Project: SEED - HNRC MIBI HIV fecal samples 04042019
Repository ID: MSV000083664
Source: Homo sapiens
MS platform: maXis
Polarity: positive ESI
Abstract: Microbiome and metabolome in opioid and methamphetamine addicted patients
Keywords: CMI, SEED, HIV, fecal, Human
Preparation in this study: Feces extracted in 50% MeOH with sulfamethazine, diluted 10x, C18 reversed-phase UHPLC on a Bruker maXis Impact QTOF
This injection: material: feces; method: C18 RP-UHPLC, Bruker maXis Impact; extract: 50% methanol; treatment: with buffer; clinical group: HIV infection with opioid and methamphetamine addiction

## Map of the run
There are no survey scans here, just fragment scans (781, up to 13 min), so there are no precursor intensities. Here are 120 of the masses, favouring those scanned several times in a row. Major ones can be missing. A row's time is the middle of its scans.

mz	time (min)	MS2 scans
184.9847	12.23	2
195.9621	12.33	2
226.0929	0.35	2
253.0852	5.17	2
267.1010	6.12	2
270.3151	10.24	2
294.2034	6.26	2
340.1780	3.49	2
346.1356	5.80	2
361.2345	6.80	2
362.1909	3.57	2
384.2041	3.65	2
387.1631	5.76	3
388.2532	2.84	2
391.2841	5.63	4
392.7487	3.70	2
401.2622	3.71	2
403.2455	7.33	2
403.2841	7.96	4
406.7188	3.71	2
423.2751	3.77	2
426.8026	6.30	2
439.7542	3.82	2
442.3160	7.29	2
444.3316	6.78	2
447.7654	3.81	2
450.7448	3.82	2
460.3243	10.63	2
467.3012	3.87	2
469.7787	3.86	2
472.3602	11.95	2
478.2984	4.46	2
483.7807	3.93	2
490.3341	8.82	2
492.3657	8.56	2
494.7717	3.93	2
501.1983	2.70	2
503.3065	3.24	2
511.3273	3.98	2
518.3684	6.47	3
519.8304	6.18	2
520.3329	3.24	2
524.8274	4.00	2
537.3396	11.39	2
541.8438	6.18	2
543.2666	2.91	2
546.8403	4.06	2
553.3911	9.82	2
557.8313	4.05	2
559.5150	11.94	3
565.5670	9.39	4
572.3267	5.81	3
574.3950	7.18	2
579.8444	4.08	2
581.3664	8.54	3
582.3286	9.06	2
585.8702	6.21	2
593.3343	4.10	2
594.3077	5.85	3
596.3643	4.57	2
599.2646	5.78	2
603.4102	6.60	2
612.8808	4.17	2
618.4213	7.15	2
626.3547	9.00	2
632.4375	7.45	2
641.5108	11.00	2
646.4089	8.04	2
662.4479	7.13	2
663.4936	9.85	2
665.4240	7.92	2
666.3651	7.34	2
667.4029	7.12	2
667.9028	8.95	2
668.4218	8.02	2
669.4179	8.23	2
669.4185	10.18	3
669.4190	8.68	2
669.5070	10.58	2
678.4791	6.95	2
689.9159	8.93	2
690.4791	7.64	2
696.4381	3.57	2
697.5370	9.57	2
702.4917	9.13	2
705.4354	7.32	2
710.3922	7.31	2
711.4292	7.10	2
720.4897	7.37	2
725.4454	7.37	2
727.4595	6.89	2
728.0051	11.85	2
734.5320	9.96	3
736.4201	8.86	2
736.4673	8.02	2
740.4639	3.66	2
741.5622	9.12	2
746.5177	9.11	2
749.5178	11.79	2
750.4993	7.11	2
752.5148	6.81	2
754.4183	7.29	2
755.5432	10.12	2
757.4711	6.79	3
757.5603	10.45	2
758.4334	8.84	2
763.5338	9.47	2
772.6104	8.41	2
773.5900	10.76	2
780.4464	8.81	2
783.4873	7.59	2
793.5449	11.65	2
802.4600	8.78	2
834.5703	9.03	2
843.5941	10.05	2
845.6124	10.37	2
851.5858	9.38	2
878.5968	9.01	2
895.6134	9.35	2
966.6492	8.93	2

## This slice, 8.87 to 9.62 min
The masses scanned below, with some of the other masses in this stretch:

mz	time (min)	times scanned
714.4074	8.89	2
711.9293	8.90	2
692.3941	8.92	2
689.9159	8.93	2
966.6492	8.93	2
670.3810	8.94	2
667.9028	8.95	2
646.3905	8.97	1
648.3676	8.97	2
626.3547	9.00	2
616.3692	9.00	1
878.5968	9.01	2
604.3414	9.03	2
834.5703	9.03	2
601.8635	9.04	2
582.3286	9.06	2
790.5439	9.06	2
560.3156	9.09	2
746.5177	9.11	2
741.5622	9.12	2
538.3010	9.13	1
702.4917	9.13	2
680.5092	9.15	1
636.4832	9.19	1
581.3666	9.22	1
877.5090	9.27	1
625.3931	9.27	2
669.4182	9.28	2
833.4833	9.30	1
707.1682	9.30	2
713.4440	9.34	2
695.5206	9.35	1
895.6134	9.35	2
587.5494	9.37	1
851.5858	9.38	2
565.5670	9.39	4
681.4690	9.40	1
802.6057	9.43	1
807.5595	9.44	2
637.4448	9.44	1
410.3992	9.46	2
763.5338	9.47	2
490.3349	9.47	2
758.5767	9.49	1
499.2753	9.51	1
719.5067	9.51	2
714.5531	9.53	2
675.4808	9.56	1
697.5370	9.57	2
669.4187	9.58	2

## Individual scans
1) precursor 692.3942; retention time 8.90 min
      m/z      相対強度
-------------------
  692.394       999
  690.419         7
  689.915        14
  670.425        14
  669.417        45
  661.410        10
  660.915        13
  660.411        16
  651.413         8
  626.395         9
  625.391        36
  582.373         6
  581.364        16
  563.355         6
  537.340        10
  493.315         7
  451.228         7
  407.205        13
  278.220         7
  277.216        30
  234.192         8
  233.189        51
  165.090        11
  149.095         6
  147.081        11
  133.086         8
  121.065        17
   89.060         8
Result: Small ions: 133.086 C6H13O3+, 121.065 C8H9O+, 89.060 C4H9O2+. No formula scored well. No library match.

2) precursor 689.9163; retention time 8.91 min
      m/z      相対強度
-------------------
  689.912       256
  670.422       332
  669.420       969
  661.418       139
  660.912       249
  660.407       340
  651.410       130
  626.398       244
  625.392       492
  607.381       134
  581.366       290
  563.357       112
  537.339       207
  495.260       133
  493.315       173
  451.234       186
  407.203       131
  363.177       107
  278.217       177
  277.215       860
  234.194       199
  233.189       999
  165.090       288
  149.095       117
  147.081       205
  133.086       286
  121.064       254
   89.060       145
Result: Small ions: 133.086 C6H13O3+, 89.060 C4H9O2+. No formula scored well. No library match.

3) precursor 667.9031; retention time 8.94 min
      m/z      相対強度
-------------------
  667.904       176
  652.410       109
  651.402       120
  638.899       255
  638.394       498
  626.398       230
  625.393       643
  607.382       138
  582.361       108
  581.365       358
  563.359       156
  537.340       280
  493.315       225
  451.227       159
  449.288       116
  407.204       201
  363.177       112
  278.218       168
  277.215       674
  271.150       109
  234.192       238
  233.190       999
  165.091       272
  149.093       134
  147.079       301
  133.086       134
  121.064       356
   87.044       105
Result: Small ions: 133.086 C6H13O3+, 87.044 C4H7O2+. No formula scored well. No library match.

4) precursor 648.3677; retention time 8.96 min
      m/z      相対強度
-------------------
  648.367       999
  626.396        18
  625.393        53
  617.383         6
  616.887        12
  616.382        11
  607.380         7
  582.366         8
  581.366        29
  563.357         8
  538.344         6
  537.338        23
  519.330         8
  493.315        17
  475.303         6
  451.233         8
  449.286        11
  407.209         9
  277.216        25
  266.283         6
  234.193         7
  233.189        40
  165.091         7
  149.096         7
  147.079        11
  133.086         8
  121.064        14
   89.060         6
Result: Small ions: 149.096 C10H13O+, 133.086 C6H13O3+, 121.064 C8H9O+. No formula scored well. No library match.

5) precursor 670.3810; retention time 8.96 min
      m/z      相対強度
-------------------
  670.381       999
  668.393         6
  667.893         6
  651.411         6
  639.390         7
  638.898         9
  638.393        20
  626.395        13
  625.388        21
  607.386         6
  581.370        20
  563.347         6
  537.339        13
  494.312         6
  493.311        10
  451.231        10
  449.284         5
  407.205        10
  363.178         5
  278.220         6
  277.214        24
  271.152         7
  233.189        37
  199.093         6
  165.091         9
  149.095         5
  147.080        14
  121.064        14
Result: Small ions: 165.091 C10H13O2+, 121.064 C8H9O+. No formula scored well. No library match.

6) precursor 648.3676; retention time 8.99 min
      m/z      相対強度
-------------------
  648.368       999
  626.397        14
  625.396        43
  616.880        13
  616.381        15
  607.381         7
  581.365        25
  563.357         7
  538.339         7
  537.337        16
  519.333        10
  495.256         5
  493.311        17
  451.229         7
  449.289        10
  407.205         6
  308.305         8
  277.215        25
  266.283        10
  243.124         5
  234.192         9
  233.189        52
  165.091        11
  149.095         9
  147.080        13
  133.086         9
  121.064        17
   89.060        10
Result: Small ions: 165.091 C10H13O2+, 149.095 C10H13O+, 133.086 C6H13O3+, 89.060 C4H9O2+. No formula scored well. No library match.

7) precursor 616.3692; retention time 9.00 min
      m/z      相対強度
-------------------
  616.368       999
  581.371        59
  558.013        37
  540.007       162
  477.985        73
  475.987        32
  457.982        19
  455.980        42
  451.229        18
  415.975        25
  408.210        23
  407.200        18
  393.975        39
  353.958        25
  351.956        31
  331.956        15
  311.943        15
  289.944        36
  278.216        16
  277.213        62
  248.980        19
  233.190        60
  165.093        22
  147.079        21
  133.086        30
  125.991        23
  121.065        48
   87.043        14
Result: Small ions: 121.065 C8H9O+, 87.043 C4H7O2+. No formula scored well. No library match.

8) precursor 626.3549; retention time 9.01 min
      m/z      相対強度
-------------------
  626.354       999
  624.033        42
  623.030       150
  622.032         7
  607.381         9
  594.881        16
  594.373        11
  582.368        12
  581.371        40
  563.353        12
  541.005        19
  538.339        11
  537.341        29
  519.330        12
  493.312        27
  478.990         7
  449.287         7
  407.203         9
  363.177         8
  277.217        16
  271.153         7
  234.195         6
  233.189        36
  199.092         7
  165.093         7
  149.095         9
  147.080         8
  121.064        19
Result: Best ion formula, uncertain: C32H52NO11+. A better scan would help confirm this.

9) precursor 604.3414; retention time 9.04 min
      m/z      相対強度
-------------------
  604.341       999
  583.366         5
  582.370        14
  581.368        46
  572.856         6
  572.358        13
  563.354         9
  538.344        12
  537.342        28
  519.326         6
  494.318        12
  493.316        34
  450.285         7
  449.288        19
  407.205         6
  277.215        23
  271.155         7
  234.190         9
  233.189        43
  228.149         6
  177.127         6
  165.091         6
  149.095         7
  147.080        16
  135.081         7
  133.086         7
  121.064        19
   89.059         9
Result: Small ions: 121.064 C8H9O+, 89.059 C4H9O2+. No formula scored well. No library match.

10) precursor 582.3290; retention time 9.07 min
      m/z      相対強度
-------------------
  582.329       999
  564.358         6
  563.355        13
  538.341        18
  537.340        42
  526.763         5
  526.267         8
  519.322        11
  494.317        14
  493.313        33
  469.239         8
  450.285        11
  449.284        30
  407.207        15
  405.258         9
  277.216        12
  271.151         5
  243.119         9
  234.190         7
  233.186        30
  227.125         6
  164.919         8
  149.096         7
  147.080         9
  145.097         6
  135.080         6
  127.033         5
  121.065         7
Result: Losses from the precursor: C4H8 to 526.267. Small ions: 135.080 C9H11O+, 121.065 C8H9O+. No formula scored well. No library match.

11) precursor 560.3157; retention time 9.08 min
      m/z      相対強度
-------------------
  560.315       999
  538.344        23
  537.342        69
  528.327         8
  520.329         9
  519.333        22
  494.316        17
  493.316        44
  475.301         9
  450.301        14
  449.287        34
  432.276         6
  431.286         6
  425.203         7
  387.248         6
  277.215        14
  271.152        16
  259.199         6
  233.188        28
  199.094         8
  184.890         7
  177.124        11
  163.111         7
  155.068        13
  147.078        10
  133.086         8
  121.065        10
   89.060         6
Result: Small ions: 163.111 C11H15O+, 133.086 C6H13O3+, 121.065 C8H9O+, 89.060 C4H9O2+. No formula scored well. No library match.

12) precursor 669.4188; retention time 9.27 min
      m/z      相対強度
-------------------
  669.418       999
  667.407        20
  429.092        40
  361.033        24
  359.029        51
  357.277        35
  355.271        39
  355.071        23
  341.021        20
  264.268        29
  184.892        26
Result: Best ion formula, uncertain: C34H62NaO11+. Another ion of the same compound would help confirm this.

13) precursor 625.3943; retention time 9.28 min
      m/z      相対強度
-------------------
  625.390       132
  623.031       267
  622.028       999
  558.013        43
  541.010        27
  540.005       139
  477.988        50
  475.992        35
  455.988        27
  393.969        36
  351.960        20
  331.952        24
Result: Best ion formula, uncertain: C32H58NaO10+. Another ion of the same compound would help confirm this. Some main peaks are unassigned, so the spectrum may be mixed.

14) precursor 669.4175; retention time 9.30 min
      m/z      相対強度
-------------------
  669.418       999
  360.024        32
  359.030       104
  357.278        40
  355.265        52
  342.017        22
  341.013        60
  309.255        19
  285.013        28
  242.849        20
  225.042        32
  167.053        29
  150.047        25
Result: Best ion formula, uncertain: C34H62NaO11+. Another ion of the same compound would help confirm this.

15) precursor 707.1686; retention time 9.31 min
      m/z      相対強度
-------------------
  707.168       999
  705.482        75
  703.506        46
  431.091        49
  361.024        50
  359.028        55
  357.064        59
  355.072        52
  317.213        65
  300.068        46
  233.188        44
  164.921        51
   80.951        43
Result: Reads as siloxane background ion. A better scan would help confirm this.

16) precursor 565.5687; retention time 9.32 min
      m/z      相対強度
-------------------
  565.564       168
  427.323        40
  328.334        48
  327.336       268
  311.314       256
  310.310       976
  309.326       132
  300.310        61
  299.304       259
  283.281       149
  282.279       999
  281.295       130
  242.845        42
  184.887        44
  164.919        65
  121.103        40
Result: Likely N-[2-(hexadecanoylamino)ethyl]octadecanamide, CCCCCCCCCCCCCCCCCC(=O)NCCNC(=O)CCCCCCCCCCCCCCC or a close isomer (C36H72N2O2, [M+H]+).
Peak formulas, by exact mass: 281.295: C18H37N2+; 282.279: C18H36NO+; 299.304: C18H39N2O+; 309.326: C20H41N2+; 310.310: C20H40NO+; 327.336: C20H43N2O+; 565.564: C36H73N2O2+ (precursor)

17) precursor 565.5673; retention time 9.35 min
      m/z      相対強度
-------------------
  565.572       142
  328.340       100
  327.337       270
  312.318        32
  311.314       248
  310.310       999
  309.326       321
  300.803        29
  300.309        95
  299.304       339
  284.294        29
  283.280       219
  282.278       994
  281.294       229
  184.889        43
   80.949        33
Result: Likely N-[2-(hexadecanoylamino)ethyl]octadecanamide, CCCCCCCCCCCCCCCCCC(=O)NCCNC(=O)CCCCCCCCCCCCCCC or a close isomer (C36H72N2O2, [M+H]+).
Peak formulas, by exact mass: 281.294: C18H37N2+; 282.278: C18H36NO+; 299.304: C18H39N2O+; 309.326: C20H41N2+; 310.310: C20H40NO+; 327.337: C20H43N2O+

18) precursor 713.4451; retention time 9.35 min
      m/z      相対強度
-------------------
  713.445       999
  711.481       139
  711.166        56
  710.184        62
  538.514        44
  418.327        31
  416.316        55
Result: Best ion formula, uncertain: C36H66NaO12+. Another ion of the same compound would help confirm this.

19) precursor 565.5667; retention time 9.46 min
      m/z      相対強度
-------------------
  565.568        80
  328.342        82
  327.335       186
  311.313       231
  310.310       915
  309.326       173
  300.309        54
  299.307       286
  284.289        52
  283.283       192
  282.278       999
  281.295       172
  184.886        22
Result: Likely N-[2-(hexadecanoylamino)ethyl]octadecanamide, CCCCCCCCCCCCCCCCCC(=O)NCCNC(=O)CCCCCCCCCCCCCCC or a close isomer (C36H72N2O2, [M+H]+).
Peak formulas, by exact mass: 281.295: C18H37N2+; 282.278: C18H36NO+; 309.326: C20H41N2+; 310.310: C20H40NO+; 327.335: C20H43N2O+; 565.568: C36H73N2O2+ (precursor)

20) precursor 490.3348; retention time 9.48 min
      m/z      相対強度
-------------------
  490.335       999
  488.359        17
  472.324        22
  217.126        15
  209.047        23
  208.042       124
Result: Losses from the precursor: H2O to 472.324. Candidate ion formulas, none certain: C29H48NO3S+ 0.49. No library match.

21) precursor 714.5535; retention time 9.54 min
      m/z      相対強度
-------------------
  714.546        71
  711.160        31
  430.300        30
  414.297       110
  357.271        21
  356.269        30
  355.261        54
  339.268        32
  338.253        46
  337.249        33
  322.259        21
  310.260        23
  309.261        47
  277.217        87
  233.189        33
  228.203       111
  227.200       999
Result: Likely CCCCCCCCCCCC(=O)OCCOCCOCCOCCOCCOCCOCCOc1ccc(CCCCCCCC)cc1 or a close isomer (C40H72O9, [M+NH4]+). Likely class: Benzene and substituted derivatives.
Peak formulas, by exact mass: 227.200: C14H27O2+; 338.253: C16H36NO6+; 355.261: C24H35O2+; 714.546: C40H76NO9+ (precursor)

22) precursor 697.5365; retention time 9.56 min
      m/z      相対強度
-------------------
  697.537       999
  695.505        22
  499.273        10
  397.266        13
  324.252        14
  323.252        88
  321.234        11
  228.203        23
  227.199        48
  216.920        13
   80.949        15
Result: Best ion formula, uncertain: C42H74NaO6+. A better scan would help confirm this.

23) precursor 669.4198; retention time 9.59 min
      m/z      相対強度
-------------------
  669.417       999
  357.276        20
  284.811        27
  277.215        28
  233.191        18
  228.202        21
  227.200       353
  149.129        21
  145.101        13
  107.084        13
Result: Candidate ion formulas, none certain: C34H62NaO11+ 0.08. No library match.

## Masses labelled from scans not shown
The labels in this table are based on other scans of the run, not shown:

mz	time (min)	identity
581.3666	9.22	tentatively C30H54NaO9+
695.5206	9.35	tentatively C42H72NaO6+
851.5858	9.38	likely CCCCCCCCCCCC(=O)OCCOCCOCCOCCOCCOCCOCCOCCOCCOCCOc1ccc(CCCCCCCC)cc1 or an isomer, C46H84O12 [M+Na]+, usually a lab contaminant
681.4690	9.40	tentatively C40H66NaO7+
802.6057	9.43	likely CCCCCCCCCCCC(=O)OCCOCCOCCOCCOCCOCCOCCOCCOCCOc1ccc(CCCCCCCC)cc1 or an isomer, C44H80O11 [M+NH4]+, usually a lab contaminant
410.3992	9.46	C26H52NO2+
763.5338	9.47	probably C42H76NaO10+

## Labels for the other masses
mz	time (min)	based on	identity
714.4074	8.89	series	likely an ethoxylated polymer, one of a series with steps of C2H4O
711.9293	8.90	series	likely an ethoxylated polymer, one of a series with steps of C2H4O
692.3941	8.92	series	likely an ethoxylated polymer, one of a series with steps of C2H4O
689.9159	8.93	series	likely an ethoxylated polymer, one of a series with steps of C2H4O
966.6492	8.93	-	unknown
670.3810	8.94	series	likely an ethoxylated polymer, one of a series with steps of C2H4O
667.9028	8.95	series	likely an ethoxylated polymer, one of a series with steps of C2H4O
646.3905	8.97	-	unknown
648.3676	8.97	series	likely an ethoxylated polymer, one of a series with steps of C2H4O
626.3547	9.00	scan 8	tentatively C32H52NO11+, in a PEG-type series, so probably a contaminant
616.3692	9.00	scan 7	unknown
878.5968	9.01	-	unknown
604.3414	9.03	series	likely an ethoxylated polymer, one of a series with steps of C2H4O
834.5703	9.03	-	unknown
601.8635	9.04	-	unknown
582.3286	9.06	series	likely an ethoxylated polymer, one of a series with steps of C2H4O
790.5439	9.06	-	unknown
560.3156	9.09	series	likely an ethoxylated polymer, one of a series with steps of C2H4O
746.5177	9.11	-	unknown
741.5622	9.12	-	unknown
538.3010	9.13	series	likely an ethoxylated polymer, one of a series with steps of C2H4O
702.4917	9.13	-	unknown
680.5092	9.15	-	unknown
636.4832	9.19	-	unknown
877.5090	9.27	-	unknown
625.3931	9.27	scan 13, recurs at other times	tentatively C32H58NaO10+ (the spectrum may be mixed) (perhaps background, or a peak's tail)
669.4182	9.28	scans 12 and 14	tentatively C34H62NaO11+
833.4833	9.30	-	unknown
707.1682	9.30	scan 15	probably a siloxane background ion
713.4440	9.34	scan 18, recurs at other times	tentatively C36H66NaO12+ (perhaps background, or a peak's tail)
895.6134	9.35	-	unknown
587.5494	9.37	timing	probably [M+Na]+ of the molecule that gives 565.5670 (likely N-[2-(hexadecanoylamino)ethyl]octadecanamide or an isomer), usually a lab contaminant
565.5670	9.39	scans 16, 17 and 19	likely N-[2-(hexadecanoylamino)ethyl]octadecanamide or an isomer, C36H72N2O2 [M+H]+, usually a lab contaminant
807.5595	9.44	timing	probably [M+Na]+ of the molecule that gives 802.6057 (C44H80O11), usually a lab contaminant
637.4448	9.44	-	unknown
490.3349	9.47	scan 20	unknown
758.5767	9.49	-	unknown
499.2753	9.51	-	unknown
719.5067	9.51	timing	probably [M+Na]+ of the molecule that gives 714.5531 (C40H72O9), usually a lab contaminant
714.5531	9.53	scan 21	likely CCCCCCCCCCCC(=O)OCCOCCOCCOCCOCCOCCOCCOc1ccc(CCCCCCCC)cc1 or an isomer, C40H72O9 [M+NH4]+, usually a lab contaminant
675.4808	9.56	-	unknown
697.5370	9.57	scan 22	tentatively C42H74NaO6+
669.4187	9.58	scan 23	unknown

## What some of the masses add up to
- At 9.39 min, 2 masses probably come from one molecule, likely N-[2-(hexadecanoylamino)ethyl]octadecanamide or an isomer (C36H72N2O2), usually a lab contaminant: 565.5670 [M+H]+ and 587.5494 [M+Na]+.
- At 9.43 min, 2 masses probably come from one molecule, likely CCCCCCCCCCCC(=O)OCCOCCOCCOCCOCCOCCOCCOCCOCCOc1ccc(CCCCCCCC)cc1 or an isomer (C44H80O11), usually a lab contaminant: 802.6057 [M+NH4]+ and 807.5595 [M+Na]+.
- At 9.53 min, 2 masses probably come from one molecule, likely CCCCCCCCCCCC(=O)OCCOCCOCCOCCOCCOCCOCCOc1ccc(CCCCCCCC)cc1 or an isomer (C40H72O9), usually a lab contaminant: 714.5531 [M+NH4]+ and 719.5067 [M+Na]+.